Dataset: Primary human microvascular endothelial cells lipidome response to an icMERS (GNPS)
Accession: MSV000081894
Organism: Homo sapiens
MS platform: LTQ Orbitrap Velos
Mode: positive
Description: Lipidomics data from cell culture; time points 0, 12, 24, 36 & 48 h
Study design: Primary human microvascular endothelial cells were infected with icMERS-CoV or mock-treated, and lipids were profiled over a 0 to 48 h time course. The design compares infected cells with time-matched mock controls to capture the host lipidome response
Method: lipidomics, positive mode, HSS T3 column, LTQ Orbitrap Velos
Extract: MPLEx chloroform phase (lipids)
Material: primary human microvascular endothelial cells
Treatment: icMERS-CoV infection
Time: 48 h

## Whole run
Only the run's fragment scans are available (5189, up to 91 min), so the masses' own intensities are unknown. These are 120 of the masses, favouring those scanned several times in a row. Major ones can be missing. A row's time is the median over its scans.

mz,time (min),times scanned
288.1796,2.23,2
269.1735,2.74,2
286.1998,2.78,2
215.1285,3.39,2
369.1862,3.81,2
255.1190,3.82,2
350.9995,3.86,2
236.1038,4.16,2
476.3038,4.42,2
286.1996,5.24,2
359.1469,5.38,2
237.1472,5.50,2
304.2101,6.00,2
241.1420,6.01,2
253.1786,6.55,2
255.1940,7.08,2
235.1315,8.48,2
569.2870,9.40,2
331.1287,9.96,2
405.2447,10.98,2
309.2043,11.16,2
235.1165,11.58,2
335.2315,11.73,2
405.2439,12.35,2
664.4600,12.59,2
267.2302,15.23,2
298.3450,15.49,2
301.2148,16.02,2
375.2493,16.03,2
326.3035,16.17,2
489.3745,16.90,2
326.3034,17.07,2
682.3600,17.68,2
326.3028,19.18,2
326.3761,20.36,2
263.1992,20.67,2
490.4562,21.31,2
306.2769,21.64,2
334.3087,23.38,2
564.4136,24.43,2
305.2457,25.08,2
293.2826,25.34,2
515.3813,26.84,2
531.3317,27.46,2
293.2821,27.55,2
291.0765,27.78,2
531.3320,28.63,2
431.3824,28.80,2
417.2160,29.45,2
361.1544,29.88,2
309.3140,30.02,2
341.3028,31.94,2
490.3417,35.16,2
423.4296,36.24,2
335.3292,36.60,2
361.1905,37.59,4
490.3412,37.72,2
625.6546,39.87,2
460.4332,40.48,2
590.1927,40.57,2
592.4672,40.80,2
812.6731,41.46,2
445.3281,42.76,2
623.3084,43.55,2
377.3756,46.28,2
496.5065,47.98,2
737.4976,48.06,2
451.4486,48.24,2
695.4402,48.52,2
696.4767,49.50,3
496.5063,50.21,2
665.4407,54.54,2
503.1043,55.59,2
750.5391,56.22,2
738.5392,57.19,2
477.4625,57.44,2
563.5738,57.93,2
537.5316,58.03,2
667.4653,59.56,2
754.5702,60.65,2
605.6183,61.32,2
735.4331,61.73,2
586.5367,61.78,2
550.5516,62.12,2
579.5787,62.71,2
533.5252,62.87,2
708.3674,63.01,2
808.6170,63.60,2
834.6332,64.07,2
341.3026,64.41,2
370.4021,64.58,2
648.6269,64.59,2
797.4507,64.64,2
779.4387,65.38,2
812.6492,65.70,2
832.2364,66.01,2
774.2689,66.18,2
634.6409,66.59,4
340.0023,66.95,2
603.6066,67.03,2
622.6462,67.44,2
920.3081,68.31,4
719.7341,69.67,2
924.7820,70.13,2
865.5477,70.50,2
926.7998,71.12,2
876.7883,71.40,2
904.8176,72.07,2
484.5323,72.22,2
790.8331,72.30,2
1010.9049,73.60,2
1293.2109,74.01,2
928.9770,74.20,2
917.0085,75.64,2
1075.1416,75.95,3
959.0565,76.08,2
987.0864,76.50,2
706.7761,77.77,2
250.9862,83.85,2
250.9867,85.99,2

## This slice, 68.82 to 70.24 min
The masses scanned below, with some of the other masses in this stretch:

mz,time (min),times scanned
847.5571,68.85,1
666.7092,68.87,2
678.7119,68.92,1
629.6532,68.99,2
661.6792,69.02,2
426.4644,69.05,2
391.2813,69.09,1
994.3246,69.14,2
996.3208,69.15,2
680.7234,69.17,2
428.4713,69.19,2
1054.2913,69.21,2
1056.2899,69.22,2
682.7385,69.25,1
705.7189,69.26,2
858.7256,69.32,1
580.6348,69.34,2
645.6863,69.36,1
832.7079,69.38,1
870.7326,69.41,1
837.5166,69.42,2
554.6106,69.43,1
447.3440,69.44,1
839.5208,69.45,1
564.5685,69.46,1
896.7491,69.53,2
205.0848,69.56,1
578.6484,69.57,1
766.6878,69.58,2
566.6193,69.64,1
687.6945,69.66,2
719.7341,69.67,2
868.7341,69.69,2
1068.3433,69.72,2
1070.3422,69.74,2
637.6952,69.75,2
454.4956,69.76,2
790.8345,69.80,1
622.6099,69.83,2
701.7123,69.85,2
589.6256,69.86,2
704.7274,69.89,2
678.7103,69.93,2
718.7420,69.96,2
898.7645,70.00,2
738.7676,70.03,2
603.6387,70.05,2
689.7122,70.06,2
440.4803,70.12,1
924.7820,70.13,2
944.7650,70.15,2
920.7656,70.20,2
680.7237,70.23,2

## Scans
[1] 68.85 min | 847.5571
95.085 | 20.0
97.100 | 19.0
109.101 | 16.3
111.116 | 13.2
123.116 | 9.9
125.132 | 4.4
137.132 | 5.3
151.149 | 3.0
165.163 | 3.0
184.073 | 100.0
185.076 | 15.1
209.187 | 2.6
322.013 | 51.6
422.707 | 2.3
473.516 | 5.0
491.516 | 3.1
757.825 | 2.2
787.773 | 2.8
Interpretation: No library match. No confident formula. Fragments with one fitting formula: 137.132 C10H17+, 123.116 C9H15+, 111.116 C8H15+, 109.101 C8H13+, 97.100 C7H13+, 95.085 C7H11+.

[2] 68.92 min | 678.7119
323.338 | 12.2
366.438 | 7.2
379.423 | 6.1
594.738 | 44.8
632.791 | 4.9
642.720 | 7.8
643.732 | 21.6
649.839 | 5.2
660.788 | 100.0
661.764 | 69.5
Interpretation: Likely inorganic or metal-containing ion.

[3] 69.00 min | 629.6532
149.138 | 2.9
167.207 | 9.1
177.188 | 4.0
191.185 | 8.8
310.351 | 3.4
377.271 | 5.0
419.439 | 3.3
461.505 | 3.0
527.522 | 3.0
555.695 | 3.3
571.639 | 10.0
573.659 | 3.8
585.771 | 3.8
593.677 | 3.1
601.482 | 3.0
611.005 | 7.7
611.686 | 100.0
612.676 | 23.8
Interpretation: Ion formula probably C44H85O+. A better scan would help confirm this.

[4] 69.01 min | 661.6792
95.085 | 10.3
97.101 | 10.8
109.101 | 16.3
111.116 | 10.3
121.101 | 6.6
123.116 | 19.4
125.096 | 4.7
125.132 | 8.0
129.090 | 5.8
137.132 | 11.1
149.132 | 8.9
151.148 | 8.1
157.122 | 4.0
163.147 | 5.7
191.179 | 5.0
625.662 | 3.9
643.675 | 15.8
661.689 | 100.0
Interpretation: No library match. Tentative formulas, best first: C45H89O2+, score 0.57. If right, neutral C45H88O2, [M+H]+. Under C45H89O2+: assigned ions: 643.675 C45H87O+, 625.662 C45H85+, 191.179 C14H23+, 163.147 C12H19+, 157.122 C9H17O2+, 151.148 C11H19+, 149.132 C11H17+, 137.132 C10H17+, 129.090 C7H13O2+, 125.132 C9H17+, 125.096 C8H13O+, 123.116 C9H15+, 121.101 C9H13+, 111.116 C8H15+, 109.101 C8H13+, 97.101 C7H13+, 95.085 C7H11+.

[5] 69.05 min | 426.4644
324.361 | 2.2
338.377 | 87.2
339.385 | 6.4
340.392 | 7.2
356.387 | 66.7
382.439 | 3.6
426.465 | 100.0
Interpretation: Ion formula C28H60NO+; adduct and structure open.
Fragment ions: 338.377 C23H48N+ loss of C5H12O | 340.392 C23H50N+ loss of C5H10O | 356.387 C23H50NO+ loss of C5H10 | 382.439 C26H56N+ loss of C2H4O | 426.465 C28H60NO+ (precursor)

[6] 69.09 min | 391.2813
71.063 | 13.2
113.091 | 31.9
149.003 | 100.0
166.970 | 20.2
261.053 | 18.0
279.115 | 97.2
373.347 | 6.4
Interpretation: Ion formula probably C22H40NaO4+. A better scan would help confirm this. Some main peaks are unassigned, so the spectrum may be mixed.

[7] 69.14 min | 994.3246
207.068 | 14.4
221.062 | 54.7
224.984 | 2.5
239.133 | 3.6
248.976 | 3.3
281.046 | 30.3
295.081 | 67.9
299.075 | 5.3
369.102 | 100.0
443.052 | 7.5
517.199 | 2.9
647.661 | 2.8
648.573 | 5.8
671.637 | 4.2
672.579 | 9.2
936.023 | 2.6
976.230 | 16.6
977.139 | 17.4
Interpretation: Likely siloxane background ion. A better scan would help confirm this.

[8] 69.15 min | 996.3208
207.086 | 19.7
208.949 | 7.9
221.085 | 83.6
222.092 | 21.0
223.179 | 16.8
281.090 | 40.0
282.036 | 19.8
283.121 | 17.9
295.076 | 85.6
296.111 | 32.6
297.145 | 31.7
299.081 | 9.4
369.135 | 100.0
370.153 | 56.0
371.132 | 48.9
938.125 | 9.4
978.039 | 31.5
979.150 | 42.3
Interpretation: Likely siloxane background ion. A better scan would help confirm this.

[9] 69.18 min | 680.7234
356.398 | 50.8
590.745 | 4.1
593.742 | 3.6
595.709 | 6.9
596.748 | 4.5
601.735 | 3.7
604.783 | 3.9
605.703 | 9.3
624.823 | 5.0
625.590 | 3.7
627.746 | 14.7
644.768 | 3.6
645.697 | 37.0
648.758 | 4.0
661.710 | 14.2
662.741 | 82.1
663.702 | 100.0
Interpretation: Ion formula probably C45H94NO2+.

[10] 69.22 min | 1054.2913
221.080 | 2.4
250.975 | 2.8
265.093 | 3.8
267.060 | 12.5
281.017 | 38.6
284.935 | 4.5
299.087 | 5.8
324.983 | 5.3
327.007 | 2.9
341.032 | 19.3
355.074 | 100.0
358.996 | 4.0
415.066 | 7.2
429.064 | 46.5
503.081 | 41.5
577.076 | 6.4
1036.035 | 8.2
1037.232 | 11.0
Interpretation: Likely siloxane background ion. A better scan would help confirm this.

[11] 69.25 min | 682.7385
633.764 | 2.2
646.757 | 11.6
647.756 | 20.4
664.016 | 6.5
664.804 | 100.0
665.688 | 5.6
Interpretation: Likely inorganic or metal-containing ion.

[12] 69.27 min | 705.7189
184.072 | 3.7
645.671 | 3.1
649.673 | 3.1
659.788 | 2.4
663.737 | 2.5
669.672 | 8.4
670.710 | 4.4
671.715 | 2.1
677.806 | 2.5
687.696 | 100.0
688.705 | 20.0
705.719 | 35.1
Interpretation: Ion formula probably C46H93N2O2+. A better scan would help confirm this. Some main peaks are unassigned, so the spectrum may be mixed.

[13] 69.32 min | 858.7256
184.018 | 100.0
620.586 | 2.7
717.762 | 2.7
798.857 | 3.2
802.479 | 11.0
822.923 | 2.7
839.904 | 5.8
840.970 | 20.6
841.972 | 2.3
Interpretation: Ion formula C50H101NO7P+; adduct and structure open. A better scan would help confirm this. Some main peaks are unassigned, so the spectrum may be mixed.

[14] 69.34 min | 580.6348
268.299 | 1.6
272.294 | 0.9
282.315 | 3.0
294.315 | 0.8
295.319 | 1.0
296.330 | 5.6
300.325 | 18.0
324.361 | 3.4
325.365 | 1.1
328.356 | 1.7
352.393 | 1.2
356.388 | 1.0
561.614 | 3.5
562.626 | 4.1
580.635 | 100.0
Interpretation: C39H82NO+; most likely C39H81NO as [M+H]+. No structure assigned. Likely class: Organonitrogen compounds.
Fragment ions: 268.299 C18H38N+ | 272.294 C17H38NO+ | 282.315 C19H40N+ | 294.315 C20H40N+ | 296.330 C20H42N+ | 300.325 C19H42NO+ | 324.361 C22H46N+ | 328.356 C21H46NO+ | 352.393 C24H50N+ | 356.388 C23H50NO+ | 562.626 C39H80N+ loss of H2O | 580.635 C39H82NO+ (precursor)

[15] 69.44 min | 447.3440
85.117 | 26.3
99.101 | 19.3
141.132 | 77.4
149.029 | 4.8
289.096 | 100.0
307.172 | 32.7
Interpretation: Ion formula probably C28H47O4+. A better scan would help confirm this. Some main peaks are unassigned, so the spectrum may be mixed.

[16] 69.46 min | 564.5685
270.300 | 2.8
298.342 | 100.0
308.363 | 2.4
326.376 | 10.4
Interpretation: Ion formula probably C37H74NO2+. A better scan would help confirm this. Some main peaks are unassigned, so the spectrum may be mixed.

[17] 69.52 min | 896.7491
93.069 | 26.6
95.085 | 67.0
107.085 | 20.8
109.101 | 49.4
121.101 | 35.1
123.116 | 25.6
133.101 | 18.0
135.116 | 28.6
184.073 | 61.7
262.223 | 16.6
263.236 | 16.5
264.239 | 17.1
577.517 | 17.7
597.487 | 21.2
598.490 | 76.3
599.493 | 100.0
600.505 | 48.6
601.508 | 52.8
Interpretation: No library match. No confident formula. Fragments with one fitting formula: 135.116 C10H15+, 133.101 C10H13+, 123.116 C9H15+, 121.101 C9H13+, 109.101 C8H13+, 107.085 C8H11+, 95.085 C7H11+, 93.069 C7H9+.

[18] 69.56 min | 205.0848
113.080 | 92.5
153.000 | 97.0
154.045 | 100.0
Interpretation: Ion formula probably C12H13O3+. A better scan would help confirm this.

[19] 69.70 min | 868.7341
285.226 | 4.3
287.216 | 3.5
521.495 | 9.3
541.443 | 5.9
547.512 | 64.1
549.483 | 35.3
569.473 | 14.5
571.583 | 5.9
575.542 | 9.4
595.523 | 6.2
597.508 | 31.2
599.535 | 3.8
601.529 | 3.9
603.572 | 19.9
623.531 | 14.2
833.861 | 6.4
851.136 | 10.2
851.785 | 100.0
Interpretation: Ion formula probably C55H98NO6+.

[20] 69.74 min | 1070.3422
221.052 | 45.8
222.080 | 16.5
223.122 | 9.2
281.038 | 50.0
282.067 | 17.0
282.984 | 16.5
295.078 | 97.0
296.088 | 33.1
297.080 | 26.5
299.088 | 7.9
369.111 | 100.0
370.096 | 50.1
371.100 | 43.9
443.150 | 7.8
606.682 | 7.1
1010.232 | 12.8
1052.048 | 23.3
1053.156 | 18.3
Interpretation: Likely siloxane background ion. A better scan would help confirm this.

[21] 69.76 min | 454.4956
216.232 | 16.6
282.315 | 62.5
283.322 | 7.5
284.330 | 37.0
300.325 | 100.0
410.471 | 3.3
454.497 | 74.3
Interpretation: C30H64NO+; most likely C30H64NO as [M]+. No structure assigned.
Fragment ions: 216.232 C13H30NO+ | 282.315 C19H40N+ loss of C11H24O | 284.330 C19H42N+ loss of C11H22O | 300.325 C19H42NO+ loss of C11H22 | 454.497 C30H64NO+ (precursor)

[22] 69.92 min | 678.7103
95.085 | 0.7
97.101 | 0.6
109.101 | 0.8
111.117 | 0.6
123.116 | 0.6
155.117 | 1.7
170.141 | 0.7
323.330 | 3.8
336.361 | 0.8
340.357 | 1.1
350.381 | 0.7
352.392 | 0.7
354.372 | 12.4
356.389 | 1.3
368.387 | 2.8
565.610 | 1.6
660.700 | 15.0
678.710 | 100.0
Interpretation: Ion formula C45H92NO2+; adduct and structure open.
Fragment ions: 95.085 C7H11+ | 109.101 C8H13+ | 323.330 C22H43O+ | 336.361 C23H46N+ | 340.357 C22H46NO+ | 352.392 C24H50N+ | 354.372 C23H48NO+ | 356.389 C23H50NO+ | 368.387 C24H50NO+ | 660.700 C45H90NO+ loss of H2O | 678.710 C45H92NO2+ (precursor)

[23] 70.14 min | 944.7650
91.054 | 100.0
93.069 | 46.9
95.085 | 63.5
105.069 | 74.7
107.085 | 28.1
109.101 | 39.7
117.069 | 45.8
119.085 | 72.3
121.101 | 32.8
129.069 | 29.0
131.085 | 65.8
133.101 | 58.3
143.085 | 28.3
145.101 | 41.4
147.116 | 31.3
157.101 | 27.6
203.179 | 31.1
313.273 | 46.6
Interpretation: C61H102NO6+; most likely C61H98O6 as [M+NH4]+. No structure assigned.
Fragment ions: 91.054 C7H7+ | 93.069 C7H9+ | 95.085 C7H11+ | 105.069 C8H9+ | 107.085 C8H11+ | 109.101 C8H13+ | 117.069 C9H9+ | 119.085 C9H11+ | 121.101 C9H13+ | 129.069 C10H9+ | 131.085 C10H11+ | 133.101 C10H13+ | 143.085 C11H11+ | 145.101 C11H13+ | 147.116 C11H15+ | 157.101 C12H13+ | 203.179 C15H23+ | 313.273 C19H37O3+

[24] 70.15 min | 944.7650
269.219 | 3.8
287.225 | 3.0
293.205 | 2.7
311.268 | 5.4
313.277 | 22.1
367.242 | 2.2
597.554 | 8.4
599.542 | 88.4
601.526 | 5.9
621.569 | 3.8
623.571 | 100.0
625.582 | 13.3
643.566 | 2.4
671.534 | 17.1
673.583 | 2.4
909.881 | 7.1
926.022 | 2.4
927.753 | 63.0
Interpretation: Ion formula probably C61H102NO6+. Likely class: Glycerolipids.
Fragment ions: 599.542 C43H69N+• | 623.571 C43H75O2+ | 671.534 C46H71O3+

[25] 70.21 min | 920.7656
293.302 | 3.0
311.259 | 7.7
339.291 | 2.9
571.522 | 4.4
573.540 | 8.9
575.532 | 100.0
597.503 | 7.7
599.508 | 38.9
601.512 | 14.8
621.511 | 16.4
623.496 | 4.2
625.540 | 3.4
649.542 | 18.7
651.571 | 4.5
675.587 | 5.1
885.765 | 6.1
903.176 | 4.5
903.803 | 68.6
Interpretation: Ion formula C59H102NO6+; adduct and structure open.

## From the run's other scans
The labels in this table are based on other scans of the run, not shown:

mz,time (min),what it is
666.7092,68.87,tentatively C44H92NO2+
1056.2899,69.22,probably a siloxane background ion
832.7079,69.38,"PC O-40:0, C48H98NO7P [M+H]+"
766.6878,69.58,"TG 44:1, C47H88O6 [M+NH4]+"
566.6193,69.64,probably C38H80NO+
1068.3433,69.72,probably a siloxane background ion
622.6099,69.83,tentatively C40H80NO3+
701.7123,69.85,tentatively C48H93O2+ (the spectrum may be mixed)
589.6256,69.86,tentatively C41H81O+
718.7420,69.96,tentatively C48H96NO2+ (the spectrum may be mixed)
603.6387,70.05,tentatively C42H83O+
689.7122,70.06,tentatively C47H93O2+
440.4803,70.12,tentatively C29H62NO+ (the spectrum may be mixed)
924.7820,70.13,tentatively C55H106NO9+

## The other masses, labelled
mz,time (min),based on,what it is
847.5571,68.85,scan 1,unknown
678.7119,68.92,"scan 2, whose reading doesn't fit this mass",unknown
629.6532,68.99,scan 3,tentatively C44H85O+
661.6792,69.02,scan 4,unknown
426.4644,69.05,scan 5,C28H60NO+
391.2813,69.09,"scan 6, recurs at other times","tentatively C22H40NaO4+ (the spectrum may be mixed) (perhaps background, or a peak's tail)"
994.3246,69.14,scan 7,probably a siloxane background ion
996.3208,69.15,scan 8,probably a siloxane background ion
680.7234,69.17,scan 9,tentatively C45H94NO2+
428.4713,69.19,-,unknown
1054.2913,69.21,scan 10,probably a siloxane background ion
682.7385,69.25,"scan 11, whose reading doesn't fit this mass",unknown
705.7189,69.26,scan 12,tentatively C46H93N2O2+ (the spectrum may be mixed)
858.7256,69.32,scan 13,probably C50H101NO7P+ (the spectrum may be mixed)
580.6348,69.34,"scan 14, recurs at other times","probably C39H81NO [M+H]+ (perhaps background, or a peak's tail)"
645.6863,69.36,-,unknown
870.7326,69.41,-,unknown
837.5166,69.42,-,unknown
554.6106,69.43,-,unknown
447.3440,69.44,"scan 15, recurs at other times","tentatively C28H47O4+ (the spectrum may be mixed) (perhaps background, or a peak's tail)"
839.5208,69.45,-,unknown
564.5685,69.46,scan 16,tentatively C37H74NO2+ (the spectrum may be mixed)
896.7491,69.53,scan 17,unknown
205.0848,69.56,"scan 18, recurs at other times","tentatively C12H13O3+ (perhaps background, or a peak's tail)"
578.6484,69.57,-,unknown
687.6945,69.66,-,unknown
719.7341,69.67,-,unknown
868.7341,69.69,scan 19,tentatively C55H98NO6+
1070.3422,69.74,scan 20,probably a siloxane background ion
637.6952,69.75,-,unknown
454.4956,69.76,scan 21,probably C30H64NO [M]+
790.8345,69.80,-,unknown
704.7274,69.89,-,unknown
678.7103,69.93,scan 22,C45H92NO2+
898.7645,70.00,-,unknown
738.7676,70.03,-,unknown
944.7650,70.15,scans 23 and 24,probably C61H98O6 [M+NH4]+
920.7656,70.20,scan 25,probably C59H102NO6+
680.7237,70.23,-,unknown